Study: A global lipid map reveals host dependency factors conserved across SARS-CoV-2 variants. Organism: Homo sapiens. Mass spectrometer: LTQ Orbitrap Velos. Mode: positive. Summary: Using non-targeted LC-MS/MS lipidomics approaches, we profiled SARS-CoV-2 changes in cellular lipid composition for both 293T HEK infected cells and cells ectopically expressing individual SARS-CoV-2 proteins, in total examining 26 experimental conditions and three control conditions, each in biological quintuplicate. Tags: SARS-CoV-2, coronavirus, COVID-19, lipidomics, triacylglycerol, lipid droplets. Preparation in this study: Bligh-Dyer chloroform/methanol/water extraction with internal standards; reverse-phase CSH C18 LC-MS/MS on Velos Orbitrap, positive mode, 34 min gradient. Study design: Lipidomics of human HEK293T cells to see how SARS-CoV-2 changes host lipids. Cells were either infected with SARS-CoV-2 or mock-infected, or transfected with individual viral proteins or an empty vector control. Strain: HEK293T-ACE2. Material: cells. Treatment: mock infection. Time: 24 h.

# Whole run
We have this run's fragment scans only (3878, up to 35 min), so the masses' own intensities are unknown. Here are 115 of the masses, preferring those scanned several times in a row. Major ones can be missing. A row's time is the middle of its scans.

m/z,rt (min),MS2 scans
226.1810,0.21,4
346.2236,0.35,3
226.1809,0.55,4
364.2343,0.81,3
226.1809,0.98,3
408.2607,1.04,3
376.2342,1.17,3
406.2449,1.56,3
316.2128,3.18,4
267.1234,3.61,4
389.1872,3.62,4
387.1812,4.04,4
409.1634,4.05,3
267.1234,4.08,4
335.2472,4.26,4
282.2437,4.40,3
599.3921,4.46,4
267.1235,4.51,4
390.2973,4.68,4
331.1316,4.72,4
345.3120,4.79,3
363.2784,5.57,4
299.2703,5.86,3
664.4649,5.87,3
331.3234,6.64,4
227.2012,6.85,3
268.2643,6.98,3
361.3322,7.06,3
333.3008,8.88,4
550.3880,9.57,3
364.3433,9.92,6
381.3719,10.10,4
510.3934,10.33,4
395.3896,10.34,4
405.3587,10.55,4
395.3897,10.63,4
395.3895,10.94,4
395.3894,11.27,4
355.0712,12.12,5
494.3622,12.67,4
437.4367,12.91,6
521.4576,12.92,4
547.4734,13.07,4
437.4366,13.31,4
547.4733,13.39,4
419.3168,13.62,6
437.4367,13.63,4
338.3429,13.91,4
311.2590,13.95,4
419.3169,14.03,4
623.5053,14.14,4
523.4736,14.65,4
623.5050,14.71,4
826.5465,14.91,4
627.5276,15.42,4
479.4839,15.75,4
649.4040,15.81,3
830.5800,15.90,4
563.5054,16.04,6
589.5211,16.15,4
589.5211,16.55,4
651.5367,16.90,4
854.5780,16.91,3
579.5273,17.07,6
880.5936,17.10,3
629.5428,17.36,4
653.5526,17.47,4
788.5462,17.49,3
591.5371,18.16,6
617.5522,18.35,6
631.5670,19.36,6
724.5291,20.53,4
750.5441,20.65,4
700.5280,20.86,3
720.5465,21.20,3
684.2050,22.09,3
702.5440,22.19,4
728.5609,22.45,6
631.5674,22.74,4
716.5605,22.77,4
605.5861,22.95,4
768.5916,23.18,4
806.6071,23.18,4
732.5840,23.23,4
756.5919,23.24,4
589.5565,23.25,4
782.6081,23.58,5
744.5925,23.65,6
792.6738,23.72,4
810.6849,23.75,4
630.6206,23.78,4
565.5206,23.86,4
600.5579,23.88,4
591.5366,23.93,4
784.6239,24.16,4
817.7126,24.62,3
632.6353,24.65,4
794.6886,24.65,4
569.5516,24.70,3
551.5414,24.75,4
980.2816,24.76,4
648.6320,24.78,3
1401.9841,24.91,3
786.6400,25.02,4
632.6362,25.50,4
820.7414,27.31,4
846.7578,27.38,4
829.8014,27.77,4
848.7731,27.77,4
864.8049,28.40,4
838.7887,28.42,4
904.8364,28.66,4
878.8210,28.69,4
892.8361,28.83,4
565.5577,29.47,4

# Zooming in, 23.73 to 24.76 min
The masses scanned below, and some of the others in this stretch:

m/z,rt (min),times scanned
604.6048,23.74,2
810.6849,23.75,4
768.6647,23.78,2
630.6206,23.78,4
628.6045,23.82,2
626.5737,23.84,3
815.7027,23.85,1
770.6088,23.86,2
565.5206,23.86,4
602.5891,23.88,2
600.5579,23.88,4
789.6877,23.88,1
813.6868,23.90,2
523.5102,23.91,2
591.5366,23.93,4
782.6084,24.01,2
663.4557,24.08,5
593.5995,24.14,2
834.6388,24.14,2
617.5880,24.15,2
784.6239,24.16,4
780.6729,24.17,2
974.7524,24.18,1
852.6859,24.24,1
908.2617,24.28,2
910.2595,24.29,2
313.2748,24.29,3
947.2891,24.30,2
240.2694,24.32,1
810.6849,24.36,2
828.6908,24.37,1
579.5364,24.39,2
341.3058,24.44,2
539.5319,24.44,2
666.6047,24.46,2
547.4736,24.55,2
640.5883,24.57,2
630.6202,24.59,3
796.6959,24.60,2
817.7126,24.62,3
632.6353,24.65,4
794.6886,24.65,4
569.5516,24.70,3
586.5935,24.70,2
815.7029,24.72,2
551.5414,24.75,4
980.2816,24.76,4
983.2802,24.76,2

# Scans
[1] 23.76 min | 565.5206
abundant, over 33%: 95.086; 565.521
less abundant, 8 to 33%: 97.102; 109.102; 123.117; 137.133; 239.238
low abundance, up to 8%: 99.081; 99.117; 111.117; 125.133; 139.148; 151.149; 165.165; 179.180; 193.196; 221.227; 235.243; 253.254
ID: The ion is C36H69O4+. Likely class: Glycerolipids.
Assigned peaks:
  95.086 C7H11+
  97.102 C7H13+
  109.102 C8H13+
  111.117 C8H15+
  123.117 C9H15+
  125.133 C9H17+
  137.133 C10H17+
  151.149 C11H19+
  165.165 C12H21+
  179.180 C13H23+
  221.227 C16H29+
  235.243 C17H31+
  239.238 C16H31O+
  253.254 C17H33O+
  565.521 C36H69O4+ precursor

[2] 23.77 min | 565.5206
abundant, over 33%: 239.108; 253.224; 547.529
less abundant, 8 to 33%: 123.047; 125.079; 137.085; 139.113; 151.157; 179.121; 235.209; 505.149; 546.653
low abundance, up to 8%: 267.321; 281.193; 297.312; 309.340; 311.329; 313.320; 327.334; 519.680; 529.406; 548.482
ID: Ion formula probably C36H69O4+. Much of the strong signal is not assigned to this ion.

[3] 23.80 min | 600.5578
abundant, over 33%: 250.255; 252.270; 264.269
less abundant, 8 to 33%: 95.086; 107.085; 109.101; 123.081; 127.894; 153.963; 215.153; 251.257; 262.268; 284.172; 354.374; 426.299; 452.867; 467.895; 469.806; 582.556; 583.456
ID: Ion formula probably C36H74NO5+.
Assigned peaks:
  95.086 C7H11+
  107.085 C8H11+
  109.101 C8H13+
  123.081 C8H11O+
  250.255 C17H32N+
  252.270 C17H34N+
  264.269 C18H34N+
  354.374 C23H48NO+

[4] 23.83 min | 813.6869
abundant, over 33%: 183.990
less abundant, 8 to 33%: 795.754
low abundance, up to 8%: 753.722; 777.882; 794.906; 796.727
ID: Ion formula probably C47H94N2O6P+. This scan alone may not settle the call. Much of the strong signal is not assigned to this ion.

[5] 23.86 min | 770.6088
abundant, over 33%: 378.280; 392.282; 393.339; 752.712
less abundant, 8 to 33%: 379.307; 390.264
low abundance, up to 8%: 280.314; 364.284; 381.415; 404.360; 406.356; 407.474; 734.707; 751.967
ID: Ion formula probably C44H85NO7P+. Likely class: Glycerophospholipids.
Assigned peaks:
  390.264 C23H36NO4+
  392.282 C23H38NO4+
  393.339 C25H45O3+

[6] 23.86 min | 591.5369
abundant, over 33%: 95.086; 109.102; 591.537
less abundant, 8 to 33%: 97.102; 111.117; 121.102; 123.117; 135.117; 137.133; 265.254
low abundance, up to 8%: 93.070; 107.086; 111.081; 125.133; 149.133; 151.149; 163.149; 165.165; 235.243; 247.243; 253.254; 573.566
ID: Ion C38H71O4+, likely [M+H-H2O]+ of C38H72O5; structure open. Likely class: Glycerolipids.
Assigned peaks:
  93.070 C7H9+
  95.086 C7H11+
  97.102 C7H13+
  107.086 C8H11+
  109.102 C8H13+
  111.081 C7H11O+
  111.117 C8H15+
  121.102 C9H13+
  123.117 C9H15+
  125.133 C9H17+
  135.117 C10H15+
  137.133 C10H17+
  149.133 C11H17+
  151.149 C11H19+
  163.149 C12H19+
  165.165 C12H21+
  235.243 C17H31+
  247.243 C18H31+
  253.254 C17H33O+
  265.254 C18H33O+
  591.537 C38H71O4+ precursor

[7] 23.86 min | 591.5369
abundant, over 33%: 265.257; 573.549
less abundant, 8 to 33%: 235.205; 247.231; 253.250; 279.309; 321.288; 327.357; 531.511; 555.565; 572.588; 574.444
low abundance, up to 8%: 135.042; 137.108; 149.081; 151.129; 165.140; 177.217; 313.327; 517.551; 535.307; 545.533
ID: Ion formula probably C38H71O4+. Much of the strong signal is not assigned to this ion.

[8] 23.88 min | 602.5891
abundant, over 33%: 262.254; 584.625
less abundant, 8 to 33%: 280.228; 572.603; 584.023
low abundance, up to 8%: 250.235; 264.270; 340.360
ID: Ion C40H76NO2+, likely [M+H-H2O]+ of C40H77NO3; structure open. Much of the strong signal is not assigned to this ion.

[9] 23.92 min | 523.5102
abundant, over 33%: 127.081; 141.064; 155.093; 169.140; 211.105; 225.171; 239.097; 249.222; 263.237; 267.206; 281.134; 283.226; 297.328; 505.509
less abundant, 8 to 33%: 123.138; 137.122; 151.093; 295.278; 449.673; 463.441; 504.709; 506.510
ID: Ion formula probably C34H67O3+.

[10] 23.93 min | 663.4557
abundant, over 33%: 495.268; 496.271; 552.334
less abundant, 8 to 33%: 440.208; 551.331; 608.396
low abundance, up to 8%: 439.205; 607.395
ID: [M+H]+ of C42H63O4P, probably Tris(2,4-di-tert-butylphenyl)phosphate, CC(C)(C)c1ccc(OP(=O)(Oc2ccc(C(C)(C)C)cc2C(C)(C)C)Oc2ccc(C(C)(C)C)cc2C(C)(C)C)c(C(C)(C)C)c1.

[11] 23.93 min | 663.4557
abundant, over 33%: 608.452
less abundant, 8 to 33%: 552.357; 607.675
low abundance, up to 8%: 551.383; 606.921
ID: The ion is C42H64O4P+. This scan alone may not settle the call. Much of the strong signal is not assigned to this ion.

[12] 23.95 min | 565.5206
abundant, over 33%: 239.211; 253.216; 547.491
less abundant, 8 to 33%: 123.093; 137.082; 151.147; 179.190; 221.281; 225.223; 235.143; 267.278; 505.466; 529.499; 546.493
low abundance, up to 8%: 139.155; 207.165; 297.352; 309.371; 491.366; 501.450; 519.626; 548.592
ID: The ion is C36H69O4+. This scan alone may not settle the call. Much of the strong signal is not assigned to this ion.

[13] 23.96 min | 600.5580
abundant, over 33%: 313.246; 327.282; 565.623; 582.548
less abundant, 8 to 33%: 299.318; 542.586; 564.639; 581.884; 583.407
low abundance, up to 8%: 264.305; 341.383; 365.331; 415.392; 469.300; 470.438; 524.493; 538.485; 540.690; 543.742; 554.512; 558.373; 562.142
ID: Ion formula probably C36H74NO5+. Much of the strong signal is not assigned to this ion.

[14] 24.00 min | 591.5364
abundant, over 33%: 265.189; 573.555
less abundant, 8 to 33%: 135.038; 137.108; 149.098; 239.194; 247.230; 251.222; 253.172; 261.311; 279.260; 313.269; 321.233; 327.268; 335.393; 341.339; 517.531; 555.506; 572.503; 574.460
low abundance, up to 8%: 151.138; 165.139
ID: The ion is C38H71O4+. This scan alone may not settle the call. Much of the strong signal is not assigned to this ion.

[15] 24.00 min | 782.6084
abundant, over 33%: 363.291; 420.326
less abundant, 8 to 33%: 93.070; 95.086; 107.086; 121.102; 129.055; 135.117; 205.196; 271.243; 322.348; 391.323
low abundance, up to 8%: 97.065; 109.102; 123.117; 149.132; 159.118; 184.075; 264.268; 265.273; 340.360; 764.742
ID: The ion is C45H85NO7P+. Likely class: Glycerophospholipids.
Assigned peaks:
  93.070 C7H9+
  95.086 C7H11+
  97.065 C6H9O+
  107.086 C8H11+
  109.102 C8H13+
  121.102 C9H13+
  123.117 C9H15+
  129.055 C6H9O3+
  135.117 C10H15+
  149.132 C11H17+
  159.118 C12H15+
  184.075 C5H15NO4P+
  205.196 C15H25+
  271.243 C20H31+
  322.348 C22H44N+
  340.360 C22H46NO+
  363.291 C23H39O3+
  391.323 C25H43O3+
  420.326 C22H47NO4P+

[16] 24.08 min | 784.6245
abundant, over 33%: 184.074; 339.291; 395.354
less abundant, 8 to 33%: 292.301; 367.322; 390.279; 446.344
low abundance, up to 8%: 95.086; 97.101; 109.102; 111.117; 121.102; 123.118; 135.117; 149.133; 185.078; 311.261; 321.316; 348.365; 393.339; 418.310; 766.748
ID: The ion is C45H87NO7P+. Likely class: Glycerophospholipids.
Assigned peaks:
  95.086 C7H11+
  97.101 C7H13+
  109.102 C8H13+
  123.118 C9H15+
  184.074 C5H15NO4P+
  292.301 C20H38N+
  339.291 C21H39O3+
  348.365 C24H46N+
  367.322 C23H43O3+
  390.279 C20H41NO4P+
  395.354 C25H47O3+

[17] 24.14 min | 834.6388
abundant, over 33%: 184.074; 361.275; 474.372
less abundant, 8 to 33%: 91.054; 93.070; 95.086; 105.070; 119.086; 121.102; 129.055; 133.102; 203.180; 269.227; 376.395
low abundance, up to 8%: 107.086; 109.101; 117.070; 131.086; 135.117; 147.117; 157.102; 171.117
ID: The ion is C49H89NO7P+. Likely class: Glycerophospholipids.
Assigned peaks:
  91.054 C7H7+
  93.070 C7H9+
  95.086 C7H11+
  105.070 C8H9+
  107.086 C8H11+
  109.101 C8H13+
  117.070 C9H9+
  119.086 C9H11+
  121.102 C9H13+
  129.055 C6H9O3+
  131.086 C10H11+
  133.102 C10H13+
  135.117 C10H15+
  147.117 C11H15+
  157.102 C12H13+
  171.117 C13H15+
  184.074 C5H15NO4P+
  203.180 C15H23+
  269.227 C20H29+
  361.275 C23H37O3+
  376.395 C26H50N+
  474.372 C26H53NO4P+

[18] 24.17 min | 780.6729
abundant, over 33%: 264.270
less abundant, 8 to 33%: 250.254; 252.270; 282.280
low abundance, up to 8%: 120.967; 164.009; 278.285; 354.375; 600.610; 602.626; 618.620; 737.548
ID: Ion C47H90NO7+, likely [M+H-H2O]+ of C47H91NO8; structure open. Likely class: Sphingolipids.
Assigned peaks:
  250.254 C17H32N+
  252.270 C17H34N+
  264.270 C18H34N+
  278.285 C19H36N+
  282.280 C18H36NO+
  602.626 C41H80NO+

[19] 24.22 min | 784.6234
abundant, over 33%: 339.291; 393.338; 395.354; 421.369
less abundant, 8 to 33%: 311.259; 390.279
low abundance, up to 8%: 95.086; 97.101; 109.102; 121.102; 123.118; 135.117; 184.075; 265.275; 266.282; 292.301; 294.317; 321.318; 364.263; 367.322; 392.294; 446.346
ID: The ion is C45H87NO7P+. Likely class: Glycerophospholipids.
Assigned peaks:
  95.086 C7H11+
  97.101 C7H13+
  109.102 C8H13+
  121.102 C9H13+
  184.075 C5H15NO4P+
  292.301 C20H38N+
  311.259 C19H35O3+
  339.291 C21H39O3+
  364.263 C18H39NO4P+
  367.322 C23H43O3+
  390.279 C20H41NO4P+
  392.294 C20H43NO4P+
  393.338 C25H45O3+
  395.354 C25H47O3+
  421.369 C27H49O3+

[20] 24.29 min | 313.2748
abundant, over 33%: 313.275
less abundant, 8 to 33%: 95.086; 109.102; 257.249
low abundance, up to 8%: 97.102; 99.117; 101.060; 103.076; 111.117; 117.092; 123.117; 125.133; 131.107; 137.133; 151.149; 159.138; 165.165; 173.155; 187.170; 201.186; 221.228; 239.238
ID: The ion is C19H37O3+. Likely class: Glycerolipids.
Assigned peaks:
  95.086 C7H11+
  97.102 C7H13+
  99.117 C7H15+
  101.060 C5H9O2+
  103.076 C5H11O2+
  109.102 C8H13+
  111.117 C8H15+
  117.092 C6H13O2+
  123.117 C9H15+
  125.133 C9H17+
  137.133 C10H17+
  151.149 C11H19+
  165.165 C12H21+
  173.155 C10H21O2+
  201.186 C12H25O2+
  221.228 C16H29+
  239.238 C16H31O+
  257.249 C16H33O2+
  313.275 C19H37O3+ precursor

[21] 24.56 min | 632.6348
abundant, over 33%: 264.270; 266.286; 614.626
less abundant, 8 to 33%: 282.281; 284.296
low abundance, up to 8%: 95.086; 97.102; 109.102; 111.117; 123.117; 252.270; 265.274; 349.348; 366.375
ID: The ion is C42H82NO2+.
Assigned peaks:
  97.102 C7H13+
  252.270 C17H34N+
  264.270 C18H34N+
  266.286 C18H36N+
  282.281 C18H36NO+
  284.296 C18H38NO+
  366.375 C24H48NO+
  614.626 C42H80NO+

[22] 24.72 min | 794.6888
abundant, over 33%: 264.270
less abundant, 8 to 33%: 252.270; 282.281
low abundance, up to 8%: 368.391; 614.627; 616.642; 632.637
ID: Ion C48H92NO7+, likely [M+H-H2O]+ of C48H93NO8; structure open. Likely class: Sphingolipids.
Assigned peaks:
  252.270 C17H34N+
  264.270 C18H34N+
  282.281 C18H36NO+
  616.642 C42H82NO+

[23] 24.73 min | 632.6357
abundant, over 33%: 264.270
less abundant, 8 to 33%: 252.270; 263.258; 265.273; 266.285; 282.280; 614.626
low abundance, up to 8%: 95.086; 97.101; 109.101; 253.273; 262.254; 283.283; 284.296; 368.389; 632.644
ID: [M+H-H2O]+ of Cer 18:1;O2/24:0, C42H83NO3 (rule-based lipid annotation).
Assigned peaks:
  252.270 C17H34N+
  262.254 C18H32N+
  264.270 C18H34N+
  266.285 C18H36N+
  282.280 C18H36NO+
  284.296 C18H38NO+
  614.626 C42H80NO+
  632.644 C42H82NO2+ precursor

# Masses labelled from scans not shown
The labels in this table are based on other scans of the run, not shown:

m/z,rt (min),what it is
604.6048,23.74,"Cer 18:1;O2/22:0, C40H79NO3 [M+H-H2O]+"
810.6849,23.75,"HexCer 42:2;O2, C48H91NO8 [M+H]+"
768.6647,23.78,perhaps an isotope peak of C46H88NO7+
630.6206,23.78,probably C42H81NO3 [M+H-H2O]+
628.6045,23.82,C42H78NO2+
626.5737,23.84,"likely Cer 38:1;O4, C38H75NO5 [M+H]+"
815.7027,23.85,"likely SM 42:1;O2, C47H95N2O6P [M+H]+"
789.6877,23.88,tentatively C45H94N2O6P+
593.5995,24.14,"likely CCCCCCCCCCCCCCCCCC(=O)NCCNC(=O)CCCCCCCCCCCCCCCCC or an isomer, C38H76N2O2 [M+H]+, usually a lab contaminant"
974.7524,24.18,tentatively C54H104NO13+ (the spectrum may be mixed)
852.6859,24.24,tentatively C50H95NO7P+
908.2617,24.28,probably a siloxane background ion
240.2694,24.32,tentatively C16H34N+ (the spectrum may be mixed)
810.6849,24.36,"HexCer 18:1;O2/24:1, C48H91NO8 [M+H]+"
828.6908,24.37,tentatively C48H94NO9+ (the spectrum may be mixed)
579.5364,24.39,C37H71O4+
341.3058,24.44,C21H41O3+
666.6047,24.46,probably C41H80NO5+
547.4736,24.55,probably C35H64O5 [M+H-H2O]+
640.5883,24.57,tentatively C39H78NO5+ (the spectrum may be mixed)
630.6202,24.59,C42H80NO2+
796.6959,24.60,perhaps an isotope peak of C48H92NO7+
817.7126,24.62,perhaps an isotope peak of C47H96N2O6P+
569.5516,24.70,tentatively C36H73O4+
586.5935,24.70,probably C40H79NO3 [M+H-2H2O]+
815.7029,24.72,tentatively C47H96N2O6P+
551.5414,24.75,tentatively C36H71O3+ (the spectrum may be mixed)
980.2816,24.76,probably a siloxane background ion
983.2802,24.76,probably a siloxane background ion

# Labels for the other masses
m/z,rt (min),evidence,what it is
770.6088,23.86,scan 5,tentatively C44H85NO7P+
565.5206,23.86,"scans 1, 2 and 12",C36H69O4+
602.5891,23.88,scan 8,probably C40H77NO3 [M+H-H2O]+ (the spectrum may be mixed)
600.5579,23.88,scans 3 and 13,tentatively C36H74NO5+
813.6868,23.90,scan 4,tentatively C47H94N2O6P+ (the spectrum may be mixed)
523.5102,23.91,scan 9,tentatively C34H67O3+
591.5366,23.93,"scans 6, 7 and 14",probably C38H72O5 [M+H-H2O]+
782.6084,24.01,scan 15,C45H85NO7P+
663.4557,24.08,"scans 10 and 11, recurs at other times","likely Tris(2,4-di-tert-butylphenyl)phosphate, C42H63O4P [M+H]+, usually a lab contaminant (perhaps background, or a peak's tail)"
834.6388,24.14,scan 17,C49H89NO7P+
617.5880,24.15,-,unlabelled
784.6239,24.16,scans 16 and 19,C45H87NO7P+
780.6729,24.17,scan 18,probably C47H91NO8 [M+H-H2O]+
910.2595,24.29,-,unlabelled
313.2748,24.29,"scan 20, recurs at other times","C19H37O3+ (perhaps background, or a peak's tail)"
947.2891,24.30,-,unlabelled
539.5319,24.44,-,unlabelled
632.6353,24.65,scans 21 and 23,"Cer 18:1;O2/24:0, C42H83NO3 [M+H-H2O]+"
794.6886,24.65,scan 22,probably C48H93NO8 [M+H-H2O]+